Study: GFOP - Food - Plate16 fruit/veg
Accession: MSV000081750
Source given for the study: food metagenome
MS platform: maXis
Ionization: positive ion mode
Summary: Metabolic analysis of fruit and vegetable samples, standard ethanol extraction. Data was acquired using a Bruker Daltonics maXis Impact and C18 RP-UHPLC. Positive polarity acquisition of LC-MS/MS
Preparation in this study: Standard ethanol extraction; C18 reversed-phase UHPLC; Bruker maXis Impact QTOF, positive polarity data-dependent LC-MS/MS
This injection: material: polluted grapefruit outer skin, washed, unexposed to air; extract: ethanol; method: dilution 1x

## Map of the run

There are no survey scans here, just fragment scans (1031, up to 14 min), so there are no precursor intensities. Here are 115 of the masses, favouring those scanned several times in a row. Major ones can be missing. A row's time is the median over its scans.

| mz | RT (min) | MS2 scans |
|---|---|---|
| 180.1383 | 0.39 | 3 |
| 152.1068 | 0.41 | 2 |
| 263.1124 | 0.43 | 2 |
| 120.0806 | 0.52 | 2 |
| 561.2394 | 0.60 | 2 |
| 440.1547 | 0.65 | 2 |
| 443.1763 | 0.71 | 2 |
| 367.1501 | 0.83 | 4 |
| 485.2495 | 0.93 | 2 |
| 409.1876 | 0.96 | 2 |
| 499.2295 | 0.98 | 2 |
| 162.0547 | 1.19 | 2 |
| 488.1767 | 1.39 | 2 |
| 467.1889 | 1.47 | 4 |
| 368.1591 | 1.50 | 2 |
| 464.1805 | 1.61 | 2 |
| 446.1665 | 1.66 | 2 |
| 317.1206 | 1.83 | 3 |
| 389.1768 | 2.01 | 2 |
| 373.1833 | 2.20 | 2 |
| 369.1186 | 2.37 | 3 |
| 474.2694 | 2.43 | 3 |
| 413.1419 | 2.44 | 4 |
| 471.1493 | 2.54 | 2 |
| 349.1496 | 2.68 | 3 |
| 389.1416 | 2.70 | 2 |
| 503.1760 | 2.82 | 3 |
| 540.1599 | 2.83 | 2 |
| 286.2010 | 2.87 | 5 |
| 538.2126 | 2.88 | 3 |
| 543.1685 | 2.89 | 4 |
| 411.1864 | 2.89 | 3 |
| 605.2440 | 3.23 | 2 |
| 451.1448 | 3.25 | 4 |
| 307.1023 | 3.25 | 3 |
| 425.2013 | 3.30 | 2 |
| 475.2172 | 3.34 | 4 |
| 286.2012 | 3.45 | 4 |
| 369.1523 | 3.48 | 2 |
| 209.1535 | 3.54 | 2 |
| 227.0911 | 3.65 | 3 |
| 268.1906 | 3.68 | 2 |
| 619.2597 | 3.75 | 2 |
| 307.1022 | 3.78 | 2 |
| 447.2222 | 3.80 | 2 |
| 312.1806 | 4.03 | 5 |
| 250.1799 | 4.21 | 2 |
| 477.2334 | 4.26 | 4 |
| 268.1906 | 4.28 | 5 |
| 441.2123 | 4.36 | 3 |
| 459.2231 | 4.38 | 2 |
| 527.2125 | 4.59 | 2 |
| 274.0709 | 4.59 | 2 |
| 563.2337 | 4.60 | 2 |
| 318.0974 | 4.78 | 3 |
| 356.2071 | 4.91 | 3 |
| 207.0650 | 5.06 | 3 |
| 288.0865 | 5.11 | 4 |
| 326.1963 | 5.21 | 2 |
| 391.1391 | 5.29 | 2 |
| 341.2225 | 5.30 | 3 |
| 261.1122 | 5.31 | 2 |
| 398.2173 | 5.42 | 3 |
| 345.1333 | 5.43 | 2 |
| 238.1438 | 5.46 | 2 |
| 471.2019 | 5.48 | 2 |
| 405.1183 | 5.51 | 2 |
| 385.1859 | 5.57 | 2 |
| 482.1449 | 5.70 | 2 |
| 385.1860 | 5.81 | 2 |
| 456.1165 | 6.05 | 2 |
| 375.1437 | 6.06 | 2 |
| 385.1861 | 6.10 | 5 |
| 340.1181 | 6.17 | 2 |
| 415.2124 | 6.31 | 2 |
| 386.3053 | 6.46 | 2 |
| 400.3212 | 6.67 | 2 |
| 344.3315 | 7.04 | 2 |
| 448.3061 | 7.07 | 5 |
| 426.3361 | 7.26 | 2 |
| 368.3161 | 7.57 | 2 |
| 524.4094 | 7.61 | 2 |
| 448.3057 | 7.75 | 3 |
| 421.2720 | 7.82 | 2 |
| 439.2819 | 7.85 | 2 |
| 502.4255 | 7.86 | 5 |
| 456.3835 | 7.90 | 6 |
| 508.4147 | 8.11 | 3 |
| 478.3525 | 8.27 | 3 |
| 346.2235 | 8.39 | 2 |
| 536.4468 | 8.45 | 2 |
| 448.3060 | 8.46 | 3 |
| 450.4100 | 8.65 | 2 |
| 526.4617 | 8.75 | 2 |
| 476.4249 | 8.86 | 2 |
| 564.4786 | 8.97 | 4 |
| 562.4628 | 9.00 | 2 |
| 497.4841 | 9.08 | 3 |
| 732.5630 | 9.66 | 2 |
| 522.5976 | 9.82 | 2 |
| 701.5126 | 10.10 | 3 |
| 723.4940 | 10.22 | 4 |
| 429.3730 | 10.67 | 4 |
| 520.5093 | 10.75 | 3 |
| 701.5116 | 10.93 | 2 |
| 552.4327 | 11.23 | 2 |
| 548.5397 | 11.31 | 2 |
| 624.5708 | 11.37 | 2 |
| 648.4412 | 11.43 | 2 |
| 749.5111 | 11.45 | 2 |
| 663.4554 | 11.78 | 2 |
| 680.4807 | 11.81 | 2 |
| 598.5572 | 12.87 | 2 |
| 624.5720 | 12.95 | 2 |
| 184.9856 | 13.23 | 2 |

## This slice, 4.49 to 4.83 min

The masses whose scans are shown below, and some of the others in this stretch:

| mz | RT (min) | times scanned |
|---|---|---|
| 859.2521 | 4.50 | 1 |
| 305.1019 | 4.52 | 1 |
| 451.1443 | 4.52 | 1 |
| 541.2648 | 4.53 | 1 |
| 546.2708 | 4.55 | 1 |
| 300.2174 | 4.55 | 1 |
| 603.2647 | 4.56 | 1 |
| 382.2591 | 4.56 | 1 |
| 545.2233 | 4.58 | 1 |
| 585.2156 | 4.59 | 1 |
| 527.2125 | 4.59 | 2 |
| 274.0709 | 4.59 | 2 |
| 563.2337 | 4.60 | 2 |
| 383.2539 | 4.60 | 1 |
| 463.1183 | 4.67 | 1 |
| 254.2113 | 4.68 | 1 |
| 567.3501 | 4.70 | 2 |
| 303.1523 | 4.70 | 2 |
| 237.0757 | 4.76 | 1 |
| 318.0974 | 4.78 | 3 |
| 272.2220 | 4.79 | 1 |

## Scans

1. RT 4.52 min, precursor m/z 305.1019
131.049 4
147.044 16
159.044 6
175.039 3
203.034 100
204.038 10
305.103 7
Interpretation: Level 2: Oxypeucedanin | C16H16O6 | [M+H]+ | o1c(=O)ccc2c(OCC(O)C(C)(C)O)c3ccoc3cc12.
Assigned peaks:
131.049 C9H7O+
147.044 C9H7O2+
159.044 C10H7O2+
175.039 C10H7O3+
203.034 C11H7O4+ (*Oc1c2ccoc2cc2oc(=O)ccc12)
305.103 precursor

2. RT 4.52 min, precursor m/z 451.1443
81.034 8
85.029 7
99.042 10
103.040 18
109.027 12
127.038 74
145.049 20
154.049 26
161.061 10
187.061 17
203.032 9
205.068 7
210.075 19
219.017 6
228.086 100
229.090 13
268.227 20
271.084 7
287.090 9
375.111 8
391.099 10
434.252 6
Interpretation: Tentative composition C18H27O13+.

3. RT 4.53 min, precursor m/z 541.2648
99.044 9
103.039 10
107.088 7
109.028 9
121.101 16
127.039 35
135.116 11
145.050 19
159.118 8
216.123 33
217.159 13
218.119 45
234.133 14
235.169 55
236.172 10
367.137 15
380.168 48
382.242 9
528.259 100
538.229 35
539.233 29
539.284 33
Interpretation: Tentative composition C27H41O11+.

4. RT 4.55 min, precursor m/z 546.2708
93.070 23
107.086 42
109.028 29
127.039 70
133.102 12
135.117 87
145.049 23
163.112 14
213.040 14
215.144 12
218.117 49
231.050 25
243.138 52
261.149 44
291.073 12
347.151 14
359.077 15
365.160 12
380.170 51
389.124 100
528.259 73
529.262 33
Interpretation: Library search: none. No formula scored well. Neutral losses: H2O to 528.259. By mass alone: 163.112 C11H15O+, 145.049 C6H9O4+, 135.117 C10H15+, 127.039 C6H7O3+, 109.028 C6H5O2+, 93.070 C7H9+.

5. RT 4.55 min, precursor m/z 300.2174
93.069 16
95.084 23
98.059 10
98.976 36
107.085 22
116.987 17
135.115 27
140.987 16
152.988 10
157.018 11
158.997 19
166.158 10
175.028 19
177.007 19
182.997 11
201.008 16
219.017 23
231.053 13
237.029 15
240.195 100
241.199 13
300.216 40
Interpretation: Tentative composition C16H30NO4+. The call may need more than this one scan. Much of the strong signal is not assigned to this ion.

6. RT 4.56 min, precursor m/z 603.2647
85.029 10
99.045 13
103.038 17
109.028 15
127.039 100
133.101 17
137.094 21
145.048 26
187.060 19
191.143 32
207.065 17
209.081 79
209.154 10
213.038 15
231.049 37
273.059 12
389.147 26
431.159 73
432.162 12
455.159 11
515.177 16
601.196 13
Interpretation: Composition C28H43O14+; not identified further.
Assigned peaks:
85.029 C4H5O2+
109.028 C6H5O2+
127.039 C6H7O3+
133.101 C10H13+
187.060 C8H11O5+
191.143 C13H19O+
207.065 C11H11O4+
209.081 C11H13O4+
209.154 C13H21O2+
231.049 C9H11O7+

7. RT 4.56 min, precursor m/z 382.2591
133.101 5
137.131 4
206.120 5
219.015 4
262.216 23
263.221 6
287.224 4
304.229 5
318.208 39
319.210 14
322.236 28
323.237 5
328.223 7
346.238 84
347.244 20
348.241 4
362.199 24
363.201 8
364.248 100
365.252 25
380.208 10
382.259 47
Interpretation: Likely formula C21H35NO5 ([M+H]+, ion C21H36NO5+).
Assigned peaks:
133.101 C10H13+
262.216 C17H28NO+
322.236 C19H32NO3+ (C2H4O2 lost)
346.238 C21H32NO3+ (2 H2O lost)
364.248 C21H34NO4+ (H2O lost)
382.259 precursor

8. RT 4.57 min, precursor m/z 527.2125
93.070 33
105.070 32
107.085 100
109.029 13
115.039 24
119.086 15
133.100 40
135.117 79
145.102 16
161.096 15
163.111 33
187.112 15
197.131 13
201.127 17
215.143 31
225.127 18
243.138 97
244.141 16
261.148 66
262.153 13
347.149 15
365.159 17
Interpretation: Tentative composition C25H35O12+.
Assigned peaks:
93.070 C7H9+
105.070 C8H9+
107.085 C8H11+
109.029 C6H5O2+
115.039 C5H7O3+
119.086 C9H11+
133.100 C10H13+
135.117 C10H15+
145.102 C11H13+
161.096 C11H13O+
163.111 C11H15O+
187.112 C13H15O+
201.127 C14H17O+
215.143 C15H19O+
225.127 C16H17O+
243.138 C16H19O2+
261.148 C16H21O3+
347.149 C19H23O6+
365.159 C19H25O7+

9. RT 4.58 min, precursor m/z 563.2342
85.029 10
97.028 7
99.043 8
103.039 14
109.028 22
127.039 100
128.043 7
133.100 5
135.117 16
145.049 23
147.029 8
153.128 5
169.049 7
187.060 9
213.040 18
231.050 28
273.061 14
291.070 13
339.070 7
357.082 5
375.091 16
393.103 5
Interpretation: Likely formula C25H38O14 ([M+H]+, ion C25H39O14+).
Assigned peaks:
85.029 C4H5O2+
97.028 C5H5O2+
99.043 C5H7O2+
103.039 C4H7O3+
109.028 C6H5O2+
127.039 C6H7O3+
133.100 C10H13+
135.117 C10H15+
145.049 C6H9O4+
147.029 C5H7O5+
153.128 C10H17O+
169.049 C8H9O4+
187.060 C8H11O5+
213.040 C9H9O6+
231.050 C9H11O7+
273.061 C11H13O8+
291.070 C11H15O9+
357.082 C15H17O10+
375.091 C15H19O11+
393.103 C15H21O12+

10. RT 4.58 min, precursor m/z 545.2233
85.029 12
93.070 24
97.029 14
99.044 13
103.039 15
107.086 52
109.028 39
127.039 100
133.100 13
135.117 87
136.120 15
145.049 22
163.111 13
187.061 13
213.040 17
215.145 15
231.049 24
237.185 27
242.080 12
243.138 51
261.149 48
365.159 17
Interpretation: Likely formula C25H36O13 ([M+H]+, ion C25H37O13+).
Assigned peaks:
85.029 C4H5O2+
93.070 C7H9+
97.029 C5H5O2+
99.044 C5H7O2+
103.039 C4H7O3+
107.086 C8H11+
109.028 C6H5O2+
127.039 C6H7O3+
135.117 C10H15+
145.049 C6H9O4+
163.111 C11H15O+
231.049 C9H11O7+
237.185 C15H25O2+
243.138 C16H19O2+
261.149 C16H21O3+
365.159 C19H25O7+

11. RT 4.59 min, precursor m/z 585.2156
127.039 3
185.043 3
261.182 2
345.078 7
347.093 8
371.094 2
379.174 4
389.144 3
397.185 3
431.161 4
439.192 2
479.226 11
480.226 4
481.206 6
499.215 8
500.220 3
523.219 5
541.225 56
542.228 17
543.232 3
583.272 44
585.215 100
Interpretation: Comes out with scan 9, and together they fit one molecule, C25H38O14, as [M+H]+ there and [M+Na]+ here. The ion is then C25H38NaO14+.
Assigned peaks:
127.039 C6H7O3+
185.043 C6H10NaO5+
261.182 C15H26NaO2+
345.078 C12H18NaO10+
371.094 C14H20NaO10+
379.174 C20H27O7+
389.144 C17H25O10+
397.185 C20H29O8+
439.192 C20H32NaO9+
479.226 C23H36NaO9+
481.206 C24H33O10+
499.215 C22H36NaO11+ (C3H2O3 lost)
541.225 C24H38NaO12+ (CO2 lost)
585.215 precursor

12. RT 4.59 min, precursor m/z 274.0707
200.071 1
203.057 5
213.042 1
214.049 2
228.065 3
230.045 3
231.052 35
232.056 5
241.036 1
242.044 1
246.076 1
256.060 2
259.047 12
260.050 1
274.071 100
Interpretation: Likely formula C14H11NO5 ([M+H]+, ion C14H12NO5+).
Assigned peaks:
203.057 C11H9NO3+•
214.049 C12H8NO3+ (C2H4O2 lost)
228.065 C13H10NO3+ (CH2O2 lost)
230.045 C12H8NO4+ (C2H4O lost)
231.052 C12H9NO4+•
256.060 C14H10NO4+ (H2O lost)
259.047 C13H9NO5+•
274.071 precursor

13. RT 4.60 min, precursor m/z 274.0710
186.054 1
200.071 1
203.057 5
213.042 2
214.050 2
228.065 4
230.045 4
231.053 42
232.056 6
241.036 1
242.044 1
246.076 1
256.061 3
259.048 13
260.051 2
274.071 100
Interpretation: Likely formula C14H11NO5 ([M+H]+, ion C14H12NO5+).
Assigned peaks:
203.057 C11H9NO3+•
214.050 C12H8NO3+ (C2H4O2 lost)
228.065 C13H10NO3+ (CH2O2 lost)
230.045 C12H8NO4+ (C2H4O lost)
231.053 C12H9NO4+•
256.061 C14H10NO4+ (H2O lost)
259.048 C13H9NO5+•
274.071 precursor

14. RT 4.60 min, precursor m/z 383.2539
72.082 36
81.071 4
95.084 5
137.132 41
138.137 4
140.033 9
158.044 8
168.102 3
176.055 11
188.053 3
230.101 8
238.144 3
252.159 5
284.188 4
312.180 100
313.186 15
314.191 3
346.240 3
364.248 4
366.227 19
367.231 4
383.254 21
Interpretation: Tentative composition C20H35N2O5+.
Assigned peaks:
72.082 C4H10N+
81.071 C6H9+
137.132 C10H17+
140.033 C6H6NO3+
158.044 C6H8NO4+
176.055 C6H10NO5+
230.101 C10H16NO5+
252.159 C14H22NO3+
312.180 C16H26NO5+ (C4H9N lost)
366.227 C20H32NO5+ (NH3 lost)
383.254 precursor

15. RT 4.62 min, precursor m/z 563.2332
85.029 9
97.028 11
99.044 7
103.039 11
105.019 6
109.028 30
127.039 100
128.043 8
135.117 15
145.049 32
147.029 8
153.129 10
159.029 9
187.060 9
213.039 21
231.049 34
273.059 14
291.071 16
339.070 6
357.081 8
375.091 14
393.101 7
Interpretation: Likely formula C25H38O14 ([M+H]+, ion C25H39O14+).
Assigned peaks:
85.029 C4H5O2+
97.028 C5H5O2+
99.044 C5H7O2+
103.039 C4H7O3+
105.019 C3H5O4+
109.028 C6H5O2+
127.039 C6H7O3+
135.117 C10H15+
145.049 C6H9O4+
147.029 C5H7O5+
159.029 C6H7O5+
187.060 C8H11O5+
213.039 C9H9O6+
231.049 C9H11O7+
291.071 C11H15O9+
357.081 C15H17O10+
375.091 C15H19O11+
393.101 C15H21O12+

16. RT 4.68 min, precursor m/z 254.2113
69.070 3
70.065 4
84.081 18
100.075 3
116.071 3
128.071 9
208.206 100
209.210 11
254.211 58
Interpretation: Composition C15H28NO2+; not identified further.
Assigned peaks:
84.081 C5H10N+
128.071 C6H10NO2+
208.206 C14H26N+ (CH2O2 lost)
254.211 precursor

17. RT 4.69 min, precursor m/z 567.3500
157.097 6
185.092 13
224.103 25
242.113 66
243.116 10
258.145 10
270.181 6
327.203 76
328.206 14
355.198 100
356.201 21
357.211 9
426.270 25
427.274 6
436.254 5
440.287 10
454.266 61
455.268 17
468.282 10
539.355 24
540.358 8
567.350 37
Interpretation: Likely formula C27H46N6O7 ([M+H]+, ion C27H47N6O7+).
Possible structures for C27H46N6O7 [M+H]+ (probability):
Cyclo(glycylleucylvalylleucylprolylseryl), CC(C)CC1N=C(O)C(C(C)C)N=C(O)C(CC(C)C)N=C(O)CN=C(O)C(CO)N=C(O)C2CCCN2C1=O: 9%
CCC(C)C1NC(=O)CNC(=O)C(CO)NC(=O)C2CCCN2C(=O)C(C(C)CC)NC(=O)C(C(C)C)NC1=O (in silico): 6%
not listed: 85%
Assigned peaks:
157.097 C7H13N2O2+
185.092 C8H13N2O3+
224.103 C10H14N3O3+
242.113 C10H16N3O4+
258.145 C11H20N3O4+
270.181 C13H24N3O3+
327.203 C15H27N4O4+
355.198 C16H27N4O5+
426.270 C20H36N5O5+
436.254 C21H34N5O5+
440.287 C21H38N5O5+
454.266 C21H36N5O6+
468.282 C22H38N5O6+ (C5H9NO lost)
539.355 C26H47N6O6+ (CO lost)
567.350 precursor

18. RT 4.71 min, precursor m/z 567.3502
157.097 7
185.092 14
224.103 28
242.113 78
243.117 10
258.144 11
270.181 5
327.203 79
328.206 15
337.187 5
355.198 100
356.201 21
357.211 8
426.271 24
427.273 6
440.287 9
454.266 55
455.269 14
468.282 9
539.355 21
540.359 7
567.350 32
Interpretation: Likely formula C27H46N6O7 ([M+H]+, ion C27H47N6O7+).
Possible structures for C27H46N6O7 [M+H]+ (probability):
Cyclo(glycylleucylvalylleucylprolylseryl), CC(C)CC1N=C(O)C(C(C)C)N=C(O)C(CC(C)C)N=C(O)CN=C(O)C(CO)N=C(O)C2CCCN2C1=O: 9%
CCC(C)C1NC(=O)CNC(=O)C(CO)NC(=O)C2CCCN2C(=O)C(C(C)CC)NC(=O)C(C(C)C)NC1=O (in silico): 6%
not listed: 85%
Assigned peaks:
157.097 C7H13N2O2+
185.092 C8H13N2O3+
224.103 C10H14N3O3+
242.113 C10H16N3O4+
258.144 C11H20N3O4+
270.181 C13H24N3O3+
327.203 C15H27N4O4+
337.187 C16H25N4O4+
355.198 C16H27N4O5+
426.271 C20H36N5O5+
440.287 C21H38N5O5+
454.266 C21H36N5O6+
468.282 C22H38N5O6+ (C5H9NO lost)
539.355 C26H47N6O6+ (CO lost)
567.350 precursor

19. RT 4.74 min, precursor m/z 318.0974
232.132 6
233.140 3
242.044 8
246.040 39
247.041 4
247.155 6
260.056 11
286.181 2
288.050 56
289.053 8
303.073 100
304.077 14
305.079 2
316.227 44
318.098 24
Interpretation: Likely formula C16H15NO6 ([M+H]+, ion C16H16NO6+).
Assigned peaks:
242.044 C13H8NO4+ (C3H8O2 lost)
246.040 C12H8NO5+ (C4H8O lost)
260.056 C13H10NO5+ (C3H6O lost)
288.050 C14H10NO6+ (C2H6 lost)
303.073 C15H13NO6+•
318.098 precursor

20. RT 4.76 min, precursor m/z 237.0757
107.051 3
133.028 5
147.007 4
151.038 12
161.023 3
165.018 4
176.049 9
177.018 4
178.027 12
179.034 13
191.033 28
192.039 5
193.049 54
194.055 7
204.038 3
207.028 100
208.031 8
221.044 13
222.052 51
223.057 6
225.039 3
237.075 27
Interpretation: Likely formula C12H12O5 ([M+H]+, ion C12H13O5+).
Possible structures for C12H12O5 [M+H]+ (probability):
5,7,8-Trimethoxycoumarin, COc1cc(OC)c2ccc(=O)oc2c1OC: 26%
5,6,7-Trimethoxycoumarin, COc1cc2oc(=O)ccc2c(OC)c1OC: 14%
5,6,7-trimethoxyisochromen-1-one, COc1cc2c(=O)occc2c(OC)c1OC: 3%
not listed: 57%
Assigned peaks:
133.028 C8H5O2+
151.038 C8H7O3+ (C4H6O2 lost)
165.018 C8H5O4+ (C4H8O lost)
177.018 C9H5O4+ (C3H8O lost)
179.034 C9H7O4+ (C3H6O lost)
191.033 C10H7O4+ (C2H6O lost)
193.049 C10H9O4+ (C2H4O lost)
207.028 C10H7O5+ (C2H6 lost)
221.044 C11H9O5+ (CH4 lost)
222.052 C11H10O5+•
237.075 precursor

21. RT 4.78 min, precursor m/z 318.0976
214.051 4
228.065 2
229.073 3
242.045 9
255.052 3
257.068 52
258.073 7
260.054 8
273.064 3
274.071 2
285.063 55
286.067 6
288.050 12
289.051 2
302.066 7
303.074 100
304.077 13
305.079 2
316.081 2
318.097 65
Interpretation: Likely formula C16H15NO6 ([M+H]+, ion C16H16NO6+).
Assigned peaks:
242.045 C13H8NO4+ (C3H8O2 lost)
257.068 C14H11NO4+•
285.063 C15H11NO5+•
288.050 C14H10NO6+ (C2H6 lost)
302.066 C15H12NO6+ (CH4 lost)
303.074 C15H13NO6+•
318.097 precursor

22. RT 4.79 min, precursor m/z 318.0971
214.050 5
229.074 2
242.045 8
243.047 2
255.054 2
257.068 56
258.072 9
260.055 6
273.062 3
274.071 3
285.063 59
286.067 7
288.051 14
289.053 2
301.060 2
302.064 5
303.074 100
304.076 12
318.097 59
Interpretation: Likely formula C16H15NO6 ([M+H]+, ion C16H16NO6+).
Assigned peaks:
214.050 C12H8NO3+
242.045 C13H8NO4+ (C3H8O2 lost)
257.068 C14H11NO4+•
260.055 C13H10NO5+ (C3H6O lost)
285.063 C15H11NO5+•
288.051 C14H10NO6+ (C2H6 lost)
303.074 C15H13NO6+•
318.097 precursor

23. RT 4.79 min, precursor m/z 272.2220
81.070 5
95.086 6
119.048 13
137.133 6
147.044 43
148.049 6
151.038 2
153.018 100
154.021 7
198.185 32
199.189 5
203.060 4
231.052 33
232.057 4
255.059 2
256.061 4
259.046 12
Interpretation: Tentative composition C15H30NO3+. This ion alone may not settle the call. Much of the strong signal is not assigned to this ion.

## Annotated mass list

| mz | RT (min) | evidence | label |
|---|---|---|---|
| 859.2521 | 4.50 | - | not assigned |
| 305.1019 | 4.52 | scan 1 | putatively Oxypeucedanin, C16H16O6 [M+H]+ |
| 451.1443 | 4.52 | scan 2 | tentatively C18H27O13+ |
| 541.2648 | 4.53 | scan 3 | tentatively C27H41O11+ |
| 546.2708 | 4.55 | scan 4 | not assigned |
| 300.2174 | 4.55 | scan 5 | tentatively C16H30NO4+ (the spectrum may be mixed) |
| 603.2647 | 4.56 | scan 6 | C28H43O14+ |
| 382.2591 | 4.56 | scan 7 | probably C21H35NO5 [M+H]+ |
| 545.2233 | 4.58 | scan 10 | probably C25H36O13 [M+H]+ |
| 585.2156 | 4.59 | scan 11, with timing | probably [M+Na]+ of the molecule that gives 563.2337 (C25H38O14) |
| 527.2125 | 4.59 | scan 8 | tentatively C25H35O12+ |
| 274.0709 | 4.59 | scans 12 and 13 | probably C14H11NO5 [M+H]+ |
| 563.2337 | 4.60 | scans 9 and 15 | probably C25H38O14 [M+H]+ |
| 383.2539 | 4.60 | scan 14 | tentatively C20H35N2O5+ |
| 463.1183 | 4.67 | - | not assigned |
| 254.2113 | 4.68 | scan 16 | C15H28NO2+ |
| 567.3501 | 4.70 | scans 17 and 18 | probably C27H46N6O7 [M+H]+ |
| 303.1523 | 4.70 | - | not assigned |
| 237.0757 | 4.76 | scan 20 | probably C12H12O5 [M+H]+ |
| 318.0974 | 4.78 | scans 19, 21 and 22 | probably C16H15NO6 [M+H]+ |
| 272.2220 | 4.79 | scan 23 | tentatively C15H30NO3+ (the spectrum may be mixed) |

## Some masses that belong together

- At 4.60 min, 2 masses probably come from one molecule, C25H38O14: 563.2337 [M+H]+ and 585.2156 [M+Na]+.